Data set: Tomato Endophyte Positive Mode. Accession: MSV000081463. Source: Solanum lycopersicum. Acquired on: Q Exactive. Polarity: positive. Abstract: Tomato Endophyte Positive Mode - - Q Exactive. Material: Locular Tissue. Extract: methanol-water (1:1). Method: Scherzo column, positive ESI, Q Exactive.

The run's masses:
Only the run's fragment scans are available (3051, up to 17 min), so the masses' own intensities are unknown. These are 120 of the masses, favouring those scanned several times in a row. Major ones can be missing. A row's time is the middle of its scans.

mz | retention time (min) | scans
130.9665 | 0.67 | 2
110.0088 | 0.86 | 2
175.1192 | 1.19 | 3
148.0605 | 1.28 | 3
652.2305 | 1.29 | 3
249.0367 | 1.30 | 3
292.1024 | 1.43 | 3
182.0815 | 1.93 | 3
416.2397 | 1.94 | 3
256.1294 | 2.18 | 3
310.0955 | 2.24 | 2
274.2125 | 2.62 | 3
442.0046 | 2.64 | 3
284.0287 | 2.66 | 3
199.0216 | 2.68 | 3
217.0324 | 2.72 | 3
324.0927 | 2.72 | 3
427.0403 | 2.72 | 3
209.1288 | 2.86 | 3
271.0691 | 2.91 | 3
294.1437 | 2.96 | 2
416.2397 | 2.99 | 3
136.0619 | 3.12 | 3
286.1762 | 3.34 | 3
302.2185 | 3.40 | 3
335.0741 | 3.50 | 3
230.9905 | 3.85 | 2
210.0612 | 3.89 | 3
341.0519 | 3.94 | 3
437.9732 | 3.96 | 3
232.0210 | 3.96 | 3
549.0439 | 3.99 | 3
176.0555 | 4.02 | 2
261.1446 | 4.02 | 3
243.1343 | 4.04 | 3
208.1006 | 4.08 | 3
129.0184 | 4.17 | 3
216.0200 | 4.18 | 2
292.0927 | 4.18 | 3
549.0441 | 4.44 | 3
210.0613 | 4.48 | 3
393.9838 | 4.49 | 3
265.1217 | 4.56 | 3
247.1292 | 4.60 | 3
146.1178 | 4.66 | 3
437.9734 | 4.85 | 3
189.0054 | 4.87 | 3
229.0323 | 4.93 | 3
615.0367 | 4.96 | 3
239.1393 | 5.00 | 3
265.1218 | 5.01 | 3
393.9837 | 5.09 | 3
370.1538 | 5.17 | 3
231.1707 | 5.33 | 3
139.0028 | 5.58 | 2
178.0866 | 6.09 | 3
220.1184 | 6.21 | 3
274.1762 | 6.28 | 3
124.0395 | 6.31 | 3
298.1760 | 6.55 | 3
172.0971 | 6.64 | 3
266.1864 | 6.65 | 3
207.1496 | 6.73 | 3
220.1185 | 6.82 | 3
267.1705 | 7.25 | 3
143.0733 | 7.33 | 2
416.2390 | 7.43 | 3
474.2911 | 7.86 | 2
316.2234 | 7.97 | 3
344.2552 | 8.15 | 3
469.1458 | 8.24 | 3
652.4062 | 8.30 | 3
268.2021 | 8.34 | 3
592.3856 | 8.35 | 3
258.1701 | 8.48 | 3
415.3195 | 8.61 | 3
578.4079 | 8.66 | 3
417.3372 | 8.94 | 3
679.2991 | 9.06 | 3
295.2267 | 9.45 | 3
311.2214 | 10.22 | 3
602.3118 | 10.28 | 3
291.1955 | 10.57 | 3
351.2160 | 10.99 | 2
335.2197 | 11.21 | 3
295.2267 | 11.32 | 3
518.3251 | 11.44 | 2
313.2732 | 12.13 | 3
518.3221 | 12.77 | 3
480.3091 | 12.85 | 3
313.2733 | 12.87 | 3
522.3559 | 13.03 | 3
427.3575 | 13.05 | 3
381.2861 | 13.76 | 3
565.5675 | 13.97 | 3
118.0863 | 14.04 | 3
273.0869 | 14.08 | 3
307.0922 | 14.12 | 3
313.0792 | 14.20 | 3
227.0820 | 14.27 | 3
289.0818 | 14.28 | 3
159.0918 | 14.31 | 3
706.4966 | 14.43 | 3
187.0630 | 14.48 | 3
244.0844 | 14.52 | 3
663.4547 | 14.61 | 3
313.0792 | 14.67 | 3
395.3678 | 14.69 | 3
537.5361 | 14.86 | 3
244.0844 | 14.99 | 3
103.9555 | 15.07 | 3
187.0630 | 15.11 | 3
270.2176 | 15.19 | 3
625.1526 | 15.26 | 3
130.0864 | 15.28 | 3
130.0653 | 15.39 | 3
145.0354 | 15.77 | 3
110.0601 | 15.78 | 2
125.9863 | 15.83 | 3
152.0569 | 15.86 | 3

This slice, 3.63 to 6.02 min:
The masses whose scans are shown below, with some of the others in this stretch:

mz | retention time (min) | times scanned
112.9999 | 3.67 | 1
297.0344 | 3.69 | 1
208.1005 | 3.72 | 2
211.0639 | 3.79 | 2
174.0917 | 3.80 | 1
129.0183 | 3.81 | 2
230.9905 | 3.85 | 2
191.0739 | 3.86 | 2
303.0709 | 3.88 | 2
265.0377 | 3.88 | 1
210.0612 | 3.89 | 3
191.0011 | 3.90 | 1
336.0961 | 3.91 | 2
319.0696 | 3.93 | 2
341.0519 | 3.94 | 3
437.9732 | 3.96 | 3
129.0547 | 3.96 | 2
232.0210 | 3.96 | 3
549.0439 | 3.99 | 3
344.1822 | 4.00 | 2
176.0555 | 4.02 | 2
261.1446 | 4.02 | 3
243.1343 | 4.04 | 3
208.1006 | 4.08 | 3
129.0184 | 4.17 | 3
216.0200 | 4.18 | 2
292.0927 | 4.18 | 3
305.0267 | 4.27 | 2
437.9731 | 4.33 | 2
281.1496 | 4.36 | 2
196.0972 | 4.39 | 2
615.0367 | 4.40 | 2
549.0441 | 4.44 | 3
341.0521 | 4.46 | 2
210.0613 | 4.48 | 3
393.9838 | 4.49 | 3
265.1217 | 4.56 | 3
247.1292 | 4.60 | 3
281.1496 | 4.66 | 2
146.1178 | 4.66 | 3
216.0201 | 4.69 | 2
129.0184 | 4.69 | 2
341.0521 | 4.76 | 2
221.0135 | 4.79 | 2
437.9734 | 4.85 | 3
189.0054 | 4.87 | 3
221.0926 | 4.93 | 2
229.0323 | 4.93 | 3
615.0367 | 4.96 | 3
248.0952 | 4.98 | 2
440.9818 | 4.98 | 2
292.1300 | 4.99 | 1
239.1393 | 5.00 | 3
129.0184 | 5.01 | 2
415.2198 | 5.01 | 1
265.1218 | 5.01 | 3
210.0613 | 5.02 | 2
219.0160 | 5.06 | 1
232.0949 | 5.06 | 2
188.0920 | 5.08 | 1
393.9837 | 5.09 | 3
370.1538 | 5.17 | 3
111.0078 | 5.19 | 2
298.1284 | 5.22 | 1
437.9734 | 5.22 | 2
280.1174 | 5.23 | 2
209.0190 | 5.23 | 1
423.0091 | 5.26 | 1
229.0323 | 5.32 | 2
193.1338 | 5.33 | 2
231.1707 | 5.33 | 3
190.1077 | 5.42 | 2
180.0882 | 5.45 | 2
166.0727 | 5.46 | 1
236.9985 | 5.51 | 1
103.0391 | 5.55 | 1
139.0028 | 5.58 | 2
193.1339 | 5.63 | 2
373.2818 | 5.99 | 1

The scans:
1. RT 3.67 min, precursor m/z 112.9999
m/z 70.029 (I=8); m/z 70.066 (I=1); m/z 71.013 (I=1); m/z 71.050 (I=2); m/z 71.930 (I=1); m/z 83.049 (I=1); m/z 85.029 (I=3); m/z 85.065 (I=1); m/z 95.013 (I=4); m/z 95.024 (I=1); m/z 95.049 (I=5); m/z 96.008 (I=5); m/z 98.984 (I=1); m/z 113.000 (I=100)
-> Best ion formula, uncertain: CH6O4P+.

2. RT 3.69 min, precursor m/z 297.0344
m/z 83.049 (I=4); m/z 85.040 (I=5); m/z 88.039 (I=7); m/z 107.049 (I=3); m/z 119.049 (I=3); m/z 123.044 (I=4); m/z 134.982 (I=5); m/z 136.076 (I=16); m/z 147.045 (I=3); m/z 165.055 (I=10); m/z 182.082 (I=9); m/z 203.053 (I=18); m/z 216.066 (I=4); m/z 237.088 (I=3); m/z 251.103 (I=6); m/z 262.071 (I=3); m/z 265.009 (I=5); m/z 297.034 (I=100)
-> Neutral losses: CH4O to 265.009, C6H10O5 to 134.982. Fragments with one fitting formula: 88.039 C3H6NO2+, 85.040 C3H5N2O+, 83.049 C5H7O+.

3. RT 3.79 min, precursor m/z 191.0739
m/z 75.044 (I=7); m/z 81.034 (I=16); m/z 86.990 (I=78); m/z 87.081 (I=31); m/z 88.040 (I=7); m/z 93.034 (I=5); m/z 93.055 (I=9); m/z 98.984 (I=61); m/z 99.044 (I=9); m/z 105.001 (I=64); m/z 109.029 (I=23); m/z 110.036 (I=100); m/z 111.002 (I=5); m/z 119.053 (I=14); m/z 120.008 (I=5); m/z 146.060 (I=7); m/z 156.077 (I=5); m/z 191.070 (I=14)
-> Composition C8H15O3S+; not identified further. Another ion of the same compound would help confirm this. (p = 0.97).
Annotated peaks: 75.044 C3H7O2+; 81.034 C5H5O+; 86.990 C3H3OS+; 87.081 C5H11O+; 93.034 C6H5O+; 93.055 C3H9O3+ loss of C5H6S; 99.044 C5H7O2+ loss of C3H8OS; 105.001 C3H5O2S+ loss of C5H10O; 109.029 C6H5O2+; 110.036 C6H6O2+•; 119.053 C5H11OS+ loss of C3H4O2

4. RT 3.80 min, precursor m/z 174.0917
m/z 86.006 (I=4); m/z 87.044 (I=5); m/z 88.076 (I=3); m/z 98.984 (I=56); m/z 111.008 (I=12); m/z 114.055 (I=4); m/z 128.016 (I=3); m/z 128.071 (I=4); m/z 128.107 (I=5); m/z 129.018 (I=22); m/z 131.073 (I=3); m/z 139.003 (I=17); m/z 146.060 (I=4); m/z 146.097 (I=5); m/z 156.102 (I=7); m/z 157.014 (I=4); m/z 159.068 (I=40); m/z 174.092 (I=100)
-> Likely formula C11H11NO ([M+H]+, ion C11H12NO+).

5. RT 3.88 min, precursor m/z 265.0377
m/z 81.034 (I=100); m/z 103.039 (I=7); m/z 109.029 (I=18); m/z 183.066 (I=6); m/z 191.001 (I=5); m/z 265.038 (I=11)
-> Best ion formula, uncertain: C9H13O7S+. (p = 0.66).
Annotated peaks: 81.034 C5H5O+; 103.039 C4H7O3+; 109.029 C6H5O2+; 183.066 C9H11O4+ loss of H2O3S; 191.001 C6H7O5S+ loss of C3H6O2; 265.038 precursor

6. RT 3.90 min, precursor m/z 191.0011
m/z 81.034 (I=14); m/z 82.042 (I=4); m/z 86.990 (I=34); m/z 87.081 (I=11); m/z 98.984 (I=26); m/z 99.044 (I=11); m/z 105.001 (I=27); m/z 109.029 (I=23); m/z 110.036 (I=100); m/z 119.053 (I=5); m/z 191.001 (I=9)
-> Tentatively Dobesilic acid, O=S(=O)(O)c1cc(O)ccc1O or a related isomer (C6H6O5S, [M+H]+). (p = 0.52).
Structure candidates for C6H6O5S [M+H]+, most likely first: 0.50 Dobesilic acid, O=S(=O)(O)c1cc(O)ccc1O; 0.12 3,5-dihydroxybenzenesulfonic acid, O=S(=O)(O)c1cc(O)cc(O)c1; 0.05 3,4-dihydroxybenzenesulfonic acid, O=S(=O)(O)c1ccc(O)c(O)c1; 0.33 none of these
Annotated peaks: 81.034 C5H5O+; 86.990 C3H3OS+; 99.044 C5H7O2+ loss of CO3S; 105.001 C3H5O2S+ loss of C3H2O3; 109.029 C6H5O2+ loss of H2O3S; 110.036 C6H6O2+•; 191.001 precursor

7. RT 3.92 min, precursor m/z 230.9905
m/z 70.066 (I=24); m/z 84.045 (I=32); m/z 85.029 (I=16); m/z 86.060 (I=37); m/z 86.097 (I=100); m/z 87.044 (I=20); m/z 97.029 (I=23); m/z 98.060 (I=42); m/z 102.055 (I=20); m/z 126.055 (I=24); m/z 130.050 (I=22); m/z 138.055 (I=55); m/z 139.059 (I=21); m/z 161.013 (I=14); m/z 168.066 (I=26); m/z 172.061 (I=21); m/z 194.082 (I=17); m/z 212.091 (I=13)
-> No annotation.

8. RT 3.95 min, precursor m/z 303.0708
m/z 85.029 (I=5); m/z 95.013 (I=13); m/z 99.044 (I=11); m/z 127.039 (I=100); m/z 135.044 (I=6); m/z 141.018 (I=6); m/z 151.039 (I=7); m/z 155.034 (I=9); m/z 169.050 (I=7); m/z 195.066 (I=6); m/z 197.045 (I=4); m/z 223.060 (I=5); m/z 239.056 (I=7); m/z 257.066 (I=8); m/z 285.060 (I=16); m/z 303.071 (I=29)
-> Precursor ion composition C12H15O9+; no structure assigned.
Annotated peaks: 85.029 C4H5O2+; 95.013 C5H3O2+; 99.044 C5H7O2+; 127.039 C6H7O3+; 135.044 C8H7O2+; 141.018 C6H5O4+; 151.039 C8H7O3+; 155.034 C7H7O4+; 169.050 C8H9O4+; 195.066 C10H11O4+; 197.045 C9H9O5+; 223.060 C11H11O5+ loss of CH4O4; 239.056 C11H11O6+ loss of CH2O2 + H2O; 257.066 C11H13O7+ loss of CH2O2; 285.060 C12H13O8+ loss of H2O; 303.071 precursor

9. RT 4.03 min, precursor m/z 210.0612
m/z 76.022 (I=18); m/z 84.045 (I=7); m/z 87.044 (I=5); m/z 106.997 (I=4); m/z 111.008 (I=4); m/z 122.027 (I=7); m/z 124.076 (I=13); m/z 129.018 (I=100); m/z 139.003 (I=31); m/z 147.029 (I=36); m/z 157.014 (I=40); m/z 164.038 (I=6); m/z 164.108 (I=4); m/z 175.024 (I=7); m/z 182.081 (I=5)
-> Likely Citric acid, O=C(O)CC(O)(CC(=O)O)C(=O)O (C6H8O7, [M+NH4]+). (p = 0.90). Class: Carboxylic acids and derivatives.
Structure candidates for C6H8O7 [M+NH4]+, most likely first: 0.90 Citric acid, O=C(O)CC(O)(CC(=O)O)C(=O)O; 0.10 none of these
Annotated peaks: 87.044 C4H7O2+; 106.997 C2H3O5+; 111.008 C5H3O3+; 129.018 C5H5O4+; 147.029 C5H7O5+ loss of CH5NO2; 157.014 C6H5O5+ loss of 2 H2O + NH3; 175.024 C6H7O6+ loss of H2O + NH3

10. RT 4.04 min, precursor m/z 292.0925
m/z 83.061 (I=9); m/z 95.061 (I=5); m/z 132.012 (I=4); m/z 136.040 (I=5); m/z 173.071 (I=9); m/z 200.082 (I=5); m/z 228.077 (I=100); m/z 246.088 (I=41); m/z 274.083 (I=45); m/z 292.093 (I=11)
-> Likely formula C13H13N3O5 ([M+H]+, ion C13H14N3O5+). (p = 0.92). Class: Carboxylic acids and derivatives.
Annotated peaks: 83.061 C4H7N2+; 95.061 C5H7N2+; 136.040 C7H6NO2+; 173.071 C10H9N2O+; 200.082 C11H10N3O+ loss of C2H4O4; 228.077 C12H10N3O2+ loss of CH2O2 + H2O; 246.088 C12H12N3O3+ loss of CH2O2; 274.083 C13H12N3O4+ loss of H2O; 292.093 precursor

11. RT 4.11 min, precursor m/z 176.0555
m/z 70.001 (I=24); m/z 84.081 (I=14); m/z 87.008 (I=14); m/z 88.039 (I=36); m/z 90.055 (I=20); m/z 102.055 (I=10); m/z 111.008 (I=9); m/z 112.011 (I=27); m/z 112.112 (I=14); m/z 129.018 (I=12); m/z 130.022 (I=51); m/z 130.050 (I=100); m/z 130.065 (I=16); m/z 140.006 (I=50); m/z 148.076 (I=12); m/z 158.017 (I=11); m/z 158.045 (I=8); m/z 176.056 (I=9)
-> Likely formula C6H9NO5 ([M+H]+, ion C6H10NO5+).

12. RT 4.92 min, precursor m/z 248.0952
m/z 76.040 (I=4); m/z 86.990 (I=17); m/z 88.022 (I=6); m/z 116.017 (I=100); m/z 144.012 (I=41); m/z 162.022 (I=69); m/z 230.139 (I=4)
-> Composition C10H18NO4S+; not identified further. Another ion of the same compound would help confirm this. (p = 0.90).
Annotated peaks: 76.040 C2H6NO2+; 86.990 C3H3OS+; 88.022 C3H6NS+; 116.017 C4H6NOS+; 144.012 C5H6NO2S+; 162.022 C5H8NO3S+ loss of C5H10O

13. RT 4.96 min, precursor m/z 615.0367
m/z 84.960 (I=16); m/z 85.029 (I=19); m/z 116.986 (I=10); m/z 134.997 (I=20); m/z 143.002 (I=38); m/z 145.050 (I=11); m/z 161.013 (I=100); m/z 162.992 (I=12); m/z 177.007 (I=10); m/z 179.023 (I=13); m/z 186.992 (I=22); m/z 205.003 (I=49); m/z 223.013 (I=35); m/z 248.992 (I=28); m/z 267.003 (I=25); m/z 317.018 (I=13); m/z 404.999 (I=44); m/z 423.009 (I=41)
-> Ranked ion formulas (unconfirmed): C21H21NaO18P+ 0.09. Fragments with one fitting formula: 145.050 C6H9O4+, 85.029 C4H5O2+.

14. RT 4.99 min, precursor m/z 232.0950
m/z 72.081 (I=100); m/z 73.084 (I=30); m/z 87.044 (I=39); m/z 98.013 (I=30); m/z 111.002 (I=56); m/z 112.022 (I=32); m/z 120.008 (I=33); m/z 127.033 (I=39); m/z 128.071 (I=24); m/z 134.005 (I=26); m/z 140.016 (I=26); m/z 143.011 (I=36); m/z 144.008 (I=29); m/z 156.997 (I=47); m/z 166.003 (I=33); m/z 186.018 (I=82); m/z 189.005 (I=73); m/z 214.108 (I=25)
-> Best ion formula, uncertain: C13H14NO3+. Much of the strong signal is not assigned to this ion.

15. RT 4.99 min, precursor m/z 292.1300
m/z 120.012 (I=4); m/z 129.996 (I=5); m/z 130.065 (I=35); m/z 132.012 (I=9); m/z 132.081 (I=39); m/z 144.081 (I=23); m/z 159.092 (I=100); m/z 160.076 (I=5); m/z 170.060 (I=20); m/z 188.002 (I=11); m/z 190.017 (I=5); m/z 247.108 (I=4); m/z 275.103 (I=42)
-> Likely Trp-Ser, NC(Cc1c[nH]c2ccccc12)C(=O)NC(CO)C(=O)O or a close isomer (C14H17N3O4, [M+H]+). (p = 0.76).
Annotated peaks: 130.065 C9H8N+; 132.081 C9H10N+; 144.081 C10H10N+; 159.092 C10H11N2+; 160.076 C10H10NO+; 170.060 C11H8NO+; 247.108 C13H15N2O3+ loss of CH3NO; 275.103 C14H15N2O4+ loss of NH3

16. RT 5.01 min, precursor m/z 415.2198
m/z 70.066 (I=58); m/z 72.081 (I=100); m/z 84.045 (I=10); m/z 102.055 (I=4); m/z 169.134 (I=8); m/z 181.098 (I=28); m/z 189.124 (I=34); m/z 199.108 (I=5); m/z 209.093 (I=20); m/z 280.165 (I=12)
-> Likely formula C18H30N4O7 ([M+H]+, ion C18H31N4O7+). (p = 1.00).
Structure candidates for C18H30N4O7 [M+H]+, most likely first: 0.15 CC(NC(=O)C(NC(=O)C1CCCN1C(=O)C(N)CCC(=O)O)C(C)C)C(=O)O (in silico); 0.85 none of these
Annotated peaks: 70.066 C4H8N+; 72.081 C4H10N+; 84.045 C4H6NO+; 102.055 C4H8NO2+; 169.134 C9H17N2O+; 181.098 C9H13N2O2+; 189.124 C8H17N2O3+; 199.108 C9H15N2O3+; 209.093 C10H13N2O3+; 280.165 C14H22N3O3+

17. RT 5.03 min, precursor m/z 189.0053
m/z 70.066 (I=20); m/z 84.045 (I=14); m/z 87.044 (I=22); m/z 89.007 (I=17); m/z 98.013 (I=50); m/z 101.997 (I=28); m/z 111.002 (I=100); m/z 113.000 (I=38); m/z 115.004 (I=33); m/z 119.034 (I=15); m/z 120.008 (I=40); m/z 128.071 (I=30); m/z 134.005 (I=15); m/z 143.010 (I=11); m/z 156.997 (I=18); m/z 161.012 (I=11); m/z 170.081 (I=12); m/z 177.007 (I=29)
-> Neutral losses: C2H2O3 to 115.004. Fragments with one fitting formula: 84.045 C4H6NO+.

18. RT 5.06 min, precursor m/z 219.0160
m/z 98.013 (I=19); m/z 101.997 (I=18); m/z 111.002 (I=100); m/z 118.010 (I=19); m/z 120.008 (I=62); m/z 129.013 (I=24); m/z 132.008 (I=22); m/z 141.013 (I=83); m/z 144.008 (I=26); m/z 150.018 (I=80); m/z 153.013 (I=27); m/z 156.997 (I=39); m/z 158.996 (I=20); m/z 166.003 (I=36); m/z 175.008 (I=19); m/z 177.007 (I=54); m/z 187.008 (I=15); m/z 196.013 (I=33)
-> No annotation.

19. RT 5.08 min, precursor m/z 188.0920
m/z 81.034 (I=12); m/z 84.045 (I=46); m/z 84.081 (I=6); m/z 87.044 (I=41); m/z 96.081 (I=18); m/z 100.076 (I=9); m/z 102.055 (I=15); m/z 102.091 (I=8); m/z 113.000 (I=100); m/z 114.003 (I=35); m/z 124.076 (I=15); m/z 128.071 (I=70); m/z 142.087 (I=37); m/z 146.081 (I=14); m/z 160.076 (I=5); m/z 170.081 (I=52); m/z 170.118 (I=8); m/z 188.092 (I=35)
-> Composition C8H14NO4+; not identified further. (p = 0.99).
Annotated peaks: 81.034 C5H5O+; 84.045 C4H6NO+; 84.081 C5H10N+; 87.044 C4H7O2+; 96.081 C6H10N+ loss of C2H4O4; 100.076 C5H10NO+ loss of C3H4O3; 102.055 C4H8NO2+ loss of C4H6O2; 102.091 C5H12NO+ loss of C3H2O3; 124.076 C7H10NO+ loss of CH2O2 + H2O; 128.071 C6H10NO2+ loss of C2H4O2; 142.087 C7H12NO2+ loss of CH2O2; 146.081 C6H12NO3+ loss of C2H2O; 170.081 C8H12NO3+ loss of H2O; 188.092 precursor

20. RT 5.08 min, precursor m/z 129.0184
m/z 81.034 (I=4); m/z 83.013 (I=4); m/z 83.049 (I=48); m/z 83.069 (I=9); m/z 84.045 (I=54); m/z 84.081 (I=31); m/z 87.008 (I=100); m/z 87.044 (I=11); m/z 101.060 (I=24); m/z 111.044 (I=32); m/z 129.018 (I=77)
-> Neutral losses: C2H2O to 87.008. Fragments with one fitting formula: 87.008 C3H3O3+.

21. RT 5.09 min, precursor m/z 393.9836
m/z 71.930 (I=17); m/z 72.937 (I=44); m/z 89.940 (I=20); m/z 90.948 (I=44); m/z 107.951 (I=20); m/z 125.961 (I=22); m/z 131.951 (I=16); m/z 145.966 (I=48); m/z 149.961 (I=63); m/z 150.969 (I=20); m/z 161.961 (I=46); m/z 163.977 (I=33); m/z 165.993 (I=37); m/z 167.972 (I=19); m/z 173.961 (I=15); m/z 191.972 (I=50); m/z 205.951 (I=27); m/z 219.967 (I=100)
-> Likely inorganic or metal-containing ion. (p = 0.80)

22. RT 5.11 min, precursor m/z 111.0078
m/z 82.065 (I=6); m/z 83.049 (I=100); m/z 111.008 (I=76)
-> Composition C5H3O3+; not identified further. Possibly formed in the source.

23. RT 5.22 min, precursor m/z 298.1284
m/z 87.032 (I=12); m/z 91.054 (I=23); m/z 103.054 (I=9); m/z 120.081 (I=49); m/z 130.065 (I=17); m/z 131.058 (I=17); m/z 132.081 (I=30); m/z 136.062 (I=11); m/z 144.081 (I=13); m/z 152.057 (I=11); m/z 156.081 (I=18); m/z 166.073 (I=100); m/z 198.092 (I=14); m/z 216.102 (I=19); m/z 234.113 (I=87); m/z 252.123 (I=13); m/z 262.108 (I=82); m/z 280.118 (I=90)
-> Likely formula C14H19NO6 ([M+H]+, ion C14H20NO6+). (p = 0.96). Class: Carboxylic acids and derivatives.
Structure candidates for C14H19NO6 [M+H]+, most likely first: 0.17 O=C(O)C(Cc1ccccc1)NCC(=O)C(O)C(O)CO; 0.14 O=C(O)C(Cc1ccccc1)NCC1(O)OCC(O)C1O; 0.69 none of these
Annotated peaks: 91.054 C7H7+; 103.054 C8H7+; 120.081 C8H10N+; 130.065 C9H8N+; 132.081 C9H10N+; 144.081 C10H10N+; 156.081 C11H10N+; 198.092 C13H12NO+; 216.102 C13H14NO2+; 234.113 C13H16NO3+ loss of CH2O2 + H2O; 252.123 C13H18NO4+ loss of CH2O2; 262.108 C14H16NO4+ loss of 2 H2O; 280.118 C14H18NO5+ loss of H2O

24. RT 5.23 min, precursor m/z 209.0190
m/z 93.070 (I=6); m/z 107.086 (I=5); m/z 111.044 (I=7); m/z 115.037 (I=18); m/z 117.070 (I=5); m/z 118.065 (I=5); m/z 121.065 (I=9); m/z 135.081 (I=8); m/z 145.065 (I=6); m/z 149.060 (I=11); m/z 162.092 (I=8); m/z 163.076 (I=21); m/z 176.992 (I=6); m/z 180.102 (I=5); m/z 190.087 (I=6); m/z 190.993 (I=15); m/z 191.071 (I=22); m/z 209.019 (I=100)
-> Neutral losses: CH4O to 176.992.

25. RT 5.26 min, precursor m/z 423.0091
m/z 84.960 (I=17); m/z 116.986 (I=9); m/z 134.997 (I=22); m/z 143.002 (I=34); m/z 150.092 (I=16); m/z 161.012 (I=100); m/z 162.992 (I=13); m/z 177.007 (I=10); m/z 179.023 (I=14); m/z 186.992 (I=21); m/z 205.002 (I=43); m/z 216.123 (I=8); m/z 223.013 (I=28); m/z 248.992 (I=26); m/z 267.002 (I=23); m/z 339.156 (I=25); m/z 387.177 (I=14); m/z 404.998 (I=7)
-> Fragments with one fitting formula: 150.092 C9H12NO+.

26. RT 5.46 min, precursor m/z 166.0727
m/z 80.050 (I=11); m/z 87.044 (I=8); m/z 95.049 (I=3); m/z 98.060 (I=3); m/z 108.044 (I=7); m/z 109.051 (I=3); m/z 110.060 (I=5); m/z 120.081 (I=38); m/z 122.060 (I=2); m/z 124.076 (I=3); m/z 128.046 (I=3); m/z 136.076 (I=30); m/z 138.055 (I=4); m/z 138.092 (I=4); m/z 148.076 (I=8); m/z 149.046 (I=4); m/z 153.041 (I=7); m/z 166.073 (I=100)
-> Likely formula C6H7N5O ([M+H]+, ion C6H8N5O+).

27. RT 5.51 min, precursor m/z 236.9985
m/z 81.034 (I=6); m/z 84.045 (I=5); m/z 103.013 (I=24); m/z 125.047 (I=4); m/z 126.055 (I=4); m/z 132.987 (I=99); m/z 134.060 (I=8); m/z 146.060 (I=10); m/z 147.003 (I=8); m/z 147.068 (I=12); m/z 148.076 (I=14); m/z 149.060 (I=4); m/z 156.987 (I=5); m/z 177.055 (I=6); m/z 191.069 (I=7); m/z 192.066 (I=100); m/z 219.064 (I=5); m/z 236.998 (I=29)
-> Unknown.

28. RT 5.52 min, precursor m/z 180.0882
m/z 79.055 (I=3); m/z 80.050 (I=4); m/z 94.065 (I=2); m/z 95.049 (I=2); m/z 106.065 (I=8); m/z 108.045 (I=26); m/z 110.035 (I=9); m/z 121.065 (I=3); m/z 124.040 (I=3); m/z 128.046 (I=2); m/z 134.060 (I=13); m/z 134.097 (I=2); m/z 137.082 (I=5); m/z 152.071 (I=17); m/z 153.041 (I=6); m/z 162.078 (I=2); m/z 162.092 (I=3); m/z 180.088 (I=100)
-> Likely formula C7H9N5O ([M+H]+, ion C7H10N5O+).

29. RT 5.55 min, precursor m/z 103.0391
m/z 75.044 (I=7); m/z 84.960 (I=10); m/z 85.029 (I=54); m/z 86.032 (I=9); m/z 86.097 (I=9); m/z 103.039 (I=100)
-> Neutral losses: H2O to 85.029, CO to 75.044. Fragments with one fitting formula: 85.029 C4H5O2+, 75.044 C3H7O2+.

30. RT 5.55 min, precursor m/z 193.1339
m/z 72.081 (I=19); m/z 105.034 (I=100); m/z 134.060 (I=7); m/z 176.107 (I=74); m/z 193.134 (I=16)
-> [M+H]+ of C11H16N2O; best candidate, uncertain: Aminobutyl benzamide, NCCCCNC(=O)c1ccccc1. (p = 0.68). Class: Benzene and substituted derivatives.
Structure candidates for C11H16N2O [M+H]+, most likely first: 0.68 Aminobutyl benzamide, NCCCCNC(=O)c1ccccc1; 0.32 none of these
Annotated peaks: 72.081 C4H10N+; 105.034 C7H5O+ loss of C4H12N2; 134.060 C8H8NO+ loss of C3H9N; 176.107 C11H14NO+ loss of NH3; 193.134 precursor

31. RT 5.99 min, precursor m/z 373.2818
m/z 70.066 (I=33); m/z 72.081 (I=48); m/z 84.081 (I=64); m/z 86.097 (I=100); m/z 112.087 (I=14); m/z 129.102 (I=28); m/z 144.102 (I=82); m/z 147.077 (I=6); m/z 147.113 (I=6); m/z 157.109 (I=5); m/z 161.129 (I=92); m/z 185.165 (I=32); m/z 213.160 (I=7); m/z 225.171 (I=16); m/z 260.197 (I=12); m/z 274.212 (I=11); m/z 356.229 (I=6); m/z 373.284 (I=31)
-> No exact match. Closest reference: leucylvalyllysine, CC(C)CC(N)C(=O)NC(C(=O)NC(CCCCN)C(=O)O)C(C)C ([M+H]+ 359.2653), shifted by +14.0157 (+CH2). So [M+H]+ of C18H36N4O4. The formula is firmer than the structure.
Annotated peaks: 70.066 C4H8N+; 72.081 C4H10N+; 84.081 C5H10N+; 86.097 C5H12N+; 129.102 C6H13N2O+; 144.102 C7H14NO2+; 147.077 C5H11N2O3+; 147.113 C6H15N2O2+; 161.129 C7H17N2O2+; 185.165 C10H21N2O+; 213.160 C11H21N2O2+; 225.171 C11H21N4O+; 260.197 C12H26N3O3+; 274.212 C13H28N3O3+ loss of C5H9NO; 373.284 precursor

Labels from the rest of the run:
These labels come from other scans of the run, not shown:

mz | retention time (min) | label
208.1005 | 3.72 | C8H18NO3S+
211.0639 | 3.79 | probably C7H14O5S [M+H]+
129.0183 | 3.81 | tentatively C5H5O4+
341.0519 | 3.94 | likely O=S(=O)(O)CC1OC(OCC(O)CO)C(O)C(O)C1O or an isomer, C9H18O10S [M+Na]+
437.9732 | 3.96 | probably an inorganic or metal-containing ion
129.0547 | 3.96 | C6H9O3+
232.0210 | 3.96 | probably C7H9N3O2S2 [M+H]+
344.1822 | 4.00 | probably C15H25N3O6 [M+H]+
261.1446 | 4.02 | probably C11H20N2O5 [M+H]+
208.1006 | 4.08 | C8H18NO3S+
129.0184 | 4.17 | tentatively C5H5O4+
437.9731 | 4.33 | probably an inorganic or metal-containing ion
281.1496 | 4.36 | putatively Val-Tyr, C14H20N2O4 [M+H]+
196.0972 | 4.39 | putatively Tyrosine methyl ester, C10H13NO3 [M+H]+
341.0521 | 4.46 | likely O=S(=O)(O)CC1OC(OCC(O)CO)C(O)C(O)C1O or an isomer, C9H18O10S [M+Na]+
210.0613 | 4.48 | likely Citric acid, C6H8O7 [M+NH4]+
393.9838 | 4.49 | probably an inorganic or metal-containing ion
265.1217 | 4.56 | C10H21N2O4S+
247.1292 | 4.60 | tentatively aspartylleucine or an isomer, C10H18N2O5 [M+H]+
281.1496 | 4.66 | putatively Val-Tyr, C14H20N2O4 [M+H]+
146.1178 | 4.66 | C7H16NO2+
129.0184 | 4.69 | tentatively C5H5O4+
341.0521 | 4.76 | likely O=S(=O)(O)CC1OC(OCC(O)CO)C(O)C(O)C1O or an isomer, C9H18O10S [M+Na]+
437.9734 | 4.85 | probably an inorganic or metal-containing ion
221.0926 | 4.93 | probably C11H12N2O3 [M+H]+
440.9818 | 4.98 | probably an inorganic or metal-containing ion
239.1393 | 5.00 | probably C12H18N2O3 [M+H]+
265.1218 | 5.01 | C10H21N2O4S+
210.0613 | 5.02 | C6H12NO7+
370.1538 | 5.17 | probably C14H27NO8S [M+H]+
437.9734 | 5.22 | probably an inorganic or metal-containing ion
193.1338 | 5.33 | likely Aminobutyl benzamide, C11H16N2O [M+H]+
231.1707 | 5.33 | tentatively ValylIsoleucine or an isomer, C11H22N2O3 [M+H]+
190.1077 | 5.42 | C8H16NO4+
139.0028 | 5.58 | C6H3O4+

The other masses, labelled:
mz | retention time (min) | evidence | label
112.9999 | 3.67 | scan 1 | tentatively CH6O4P+
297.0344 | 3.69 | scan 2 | unassigned
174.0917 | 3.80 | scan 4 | probably C11H11NO [M+H]+
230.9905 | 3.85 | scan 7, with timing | probably [M+K]+ of the molecule that gives 210.0612 (likely Citric acid)
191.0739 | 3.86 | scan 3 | probably C8H15O3S+
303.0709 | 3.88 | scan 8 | C12H15O9+
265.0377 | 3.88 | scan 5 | tentatively C9H13O7S+
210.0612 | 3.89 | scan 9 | likely Citric acid, C6H8O7 [M+NH4]+
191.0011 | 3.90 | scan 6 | tentatively Dobesilic acid or an isomer, C6H6O5S [M+H]+
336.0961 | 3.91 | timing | probably [M+NH4]+ of the molecule that gives 341.0519 (likely O=S(=O)(O)CC1OC(OCC(O)CO)C(O)C(O)C1O or an isomer)
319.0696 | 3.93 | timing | probably [M+H]+ of the molecule that gives 341.0519 (likely O=S(=O)(O)CC1OC(OCC(O)CO)C(O)C(O)C1O or an isomer)
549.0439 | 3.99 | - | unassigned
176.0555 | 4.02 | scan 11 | probably C6H9NO5 [M+H]+
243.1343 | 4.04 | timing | probably [M+H-H2O]+ of the molecule that gives 261.1446 (C11H20N2O5)
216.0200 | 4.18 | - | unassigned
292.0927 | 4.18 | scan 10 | probably C13H13N3O5 [M+H]+
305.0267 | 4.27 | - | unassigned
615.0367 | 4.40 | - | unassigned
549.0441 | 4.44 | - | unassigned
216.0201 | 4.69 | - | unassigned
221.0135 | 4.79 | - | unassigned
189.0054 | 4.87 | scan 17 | unassigned
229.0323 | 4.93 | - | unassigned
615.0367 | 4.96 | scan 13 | unassigned
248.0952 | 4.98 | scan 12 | probably C10H18NO4S+
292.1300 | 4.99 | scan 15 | likely Trp-Ser or an isomer, C14H17N3O4 [M+H]+
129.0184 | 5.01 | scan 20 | unassigned
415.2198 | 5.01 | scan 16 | probably C18H30N4O7 [M+H]+
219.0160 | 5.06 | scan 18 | unassigned
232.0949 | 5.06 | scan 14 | tentatively C13H14NO3+ (the spectrum may be mixed)
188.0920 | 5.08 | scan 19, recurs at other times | C8H14NO4+ (perhaps background, or a peak's tail)
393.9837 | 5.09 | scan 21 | probably an inorganic or metal-containing ion
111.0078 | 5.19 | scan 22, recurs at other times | probably C5H3O3+ (perhaps background, or a peak's tail)
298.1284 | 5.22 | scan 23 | probably C14H19NO6 [M+H]+
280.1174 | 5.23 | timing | probably [M+H-H2O]+ of the molecule that gives 298.1284 (C14H19NO6)
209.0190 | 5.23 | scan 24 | unassigned
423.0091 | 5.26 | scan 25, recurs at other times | unassigned (perhaps background, or a peak's tail)
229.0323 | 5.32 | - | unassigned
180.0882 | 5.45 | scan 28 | probably C7H9N5O [M+H]+
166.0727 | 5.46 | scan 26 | probably C6H7N5O [M+H]+
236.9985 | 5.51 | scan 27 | unassigned
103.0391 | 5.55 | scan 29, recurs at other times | unassigned (perhaps background, or a peak's tail)
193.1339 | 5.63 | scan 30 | tentatively Aminobutyl benzamide, C11H16N2O [M+H]+
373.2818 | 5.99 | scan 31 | probably C18H36N4O4 [M+H]+

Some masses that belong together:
- At 3.89 min, 2 masses probably come from one molecule, likely Citric acid (C6H8O7): 210.0612 [M+NH4]+ and 230.9905 [M+K]+.
- At 3.94 min, 3 masses probably come from one molecule, likely O=S(=O)(O)CC1OC(OCC(O)CO)C(O)C(O)C1O or an isomer (C9H18O10S): 341.0519 [M+Na]+, 319.0696 [M+H]+ and 336.0961 [M+NH4]+.
- At 4.02 min, 2 masses probably come from one molecule, C11H20N2O5: 261.1446 [M+H]+ and 243.1343 [M+H-H2O]+.
- At 5.22 min, 2 masses probably come from one molecule, C14H19NO6: 298.1284 [M+H]+ and 280.1174 [M+H-H2O]+.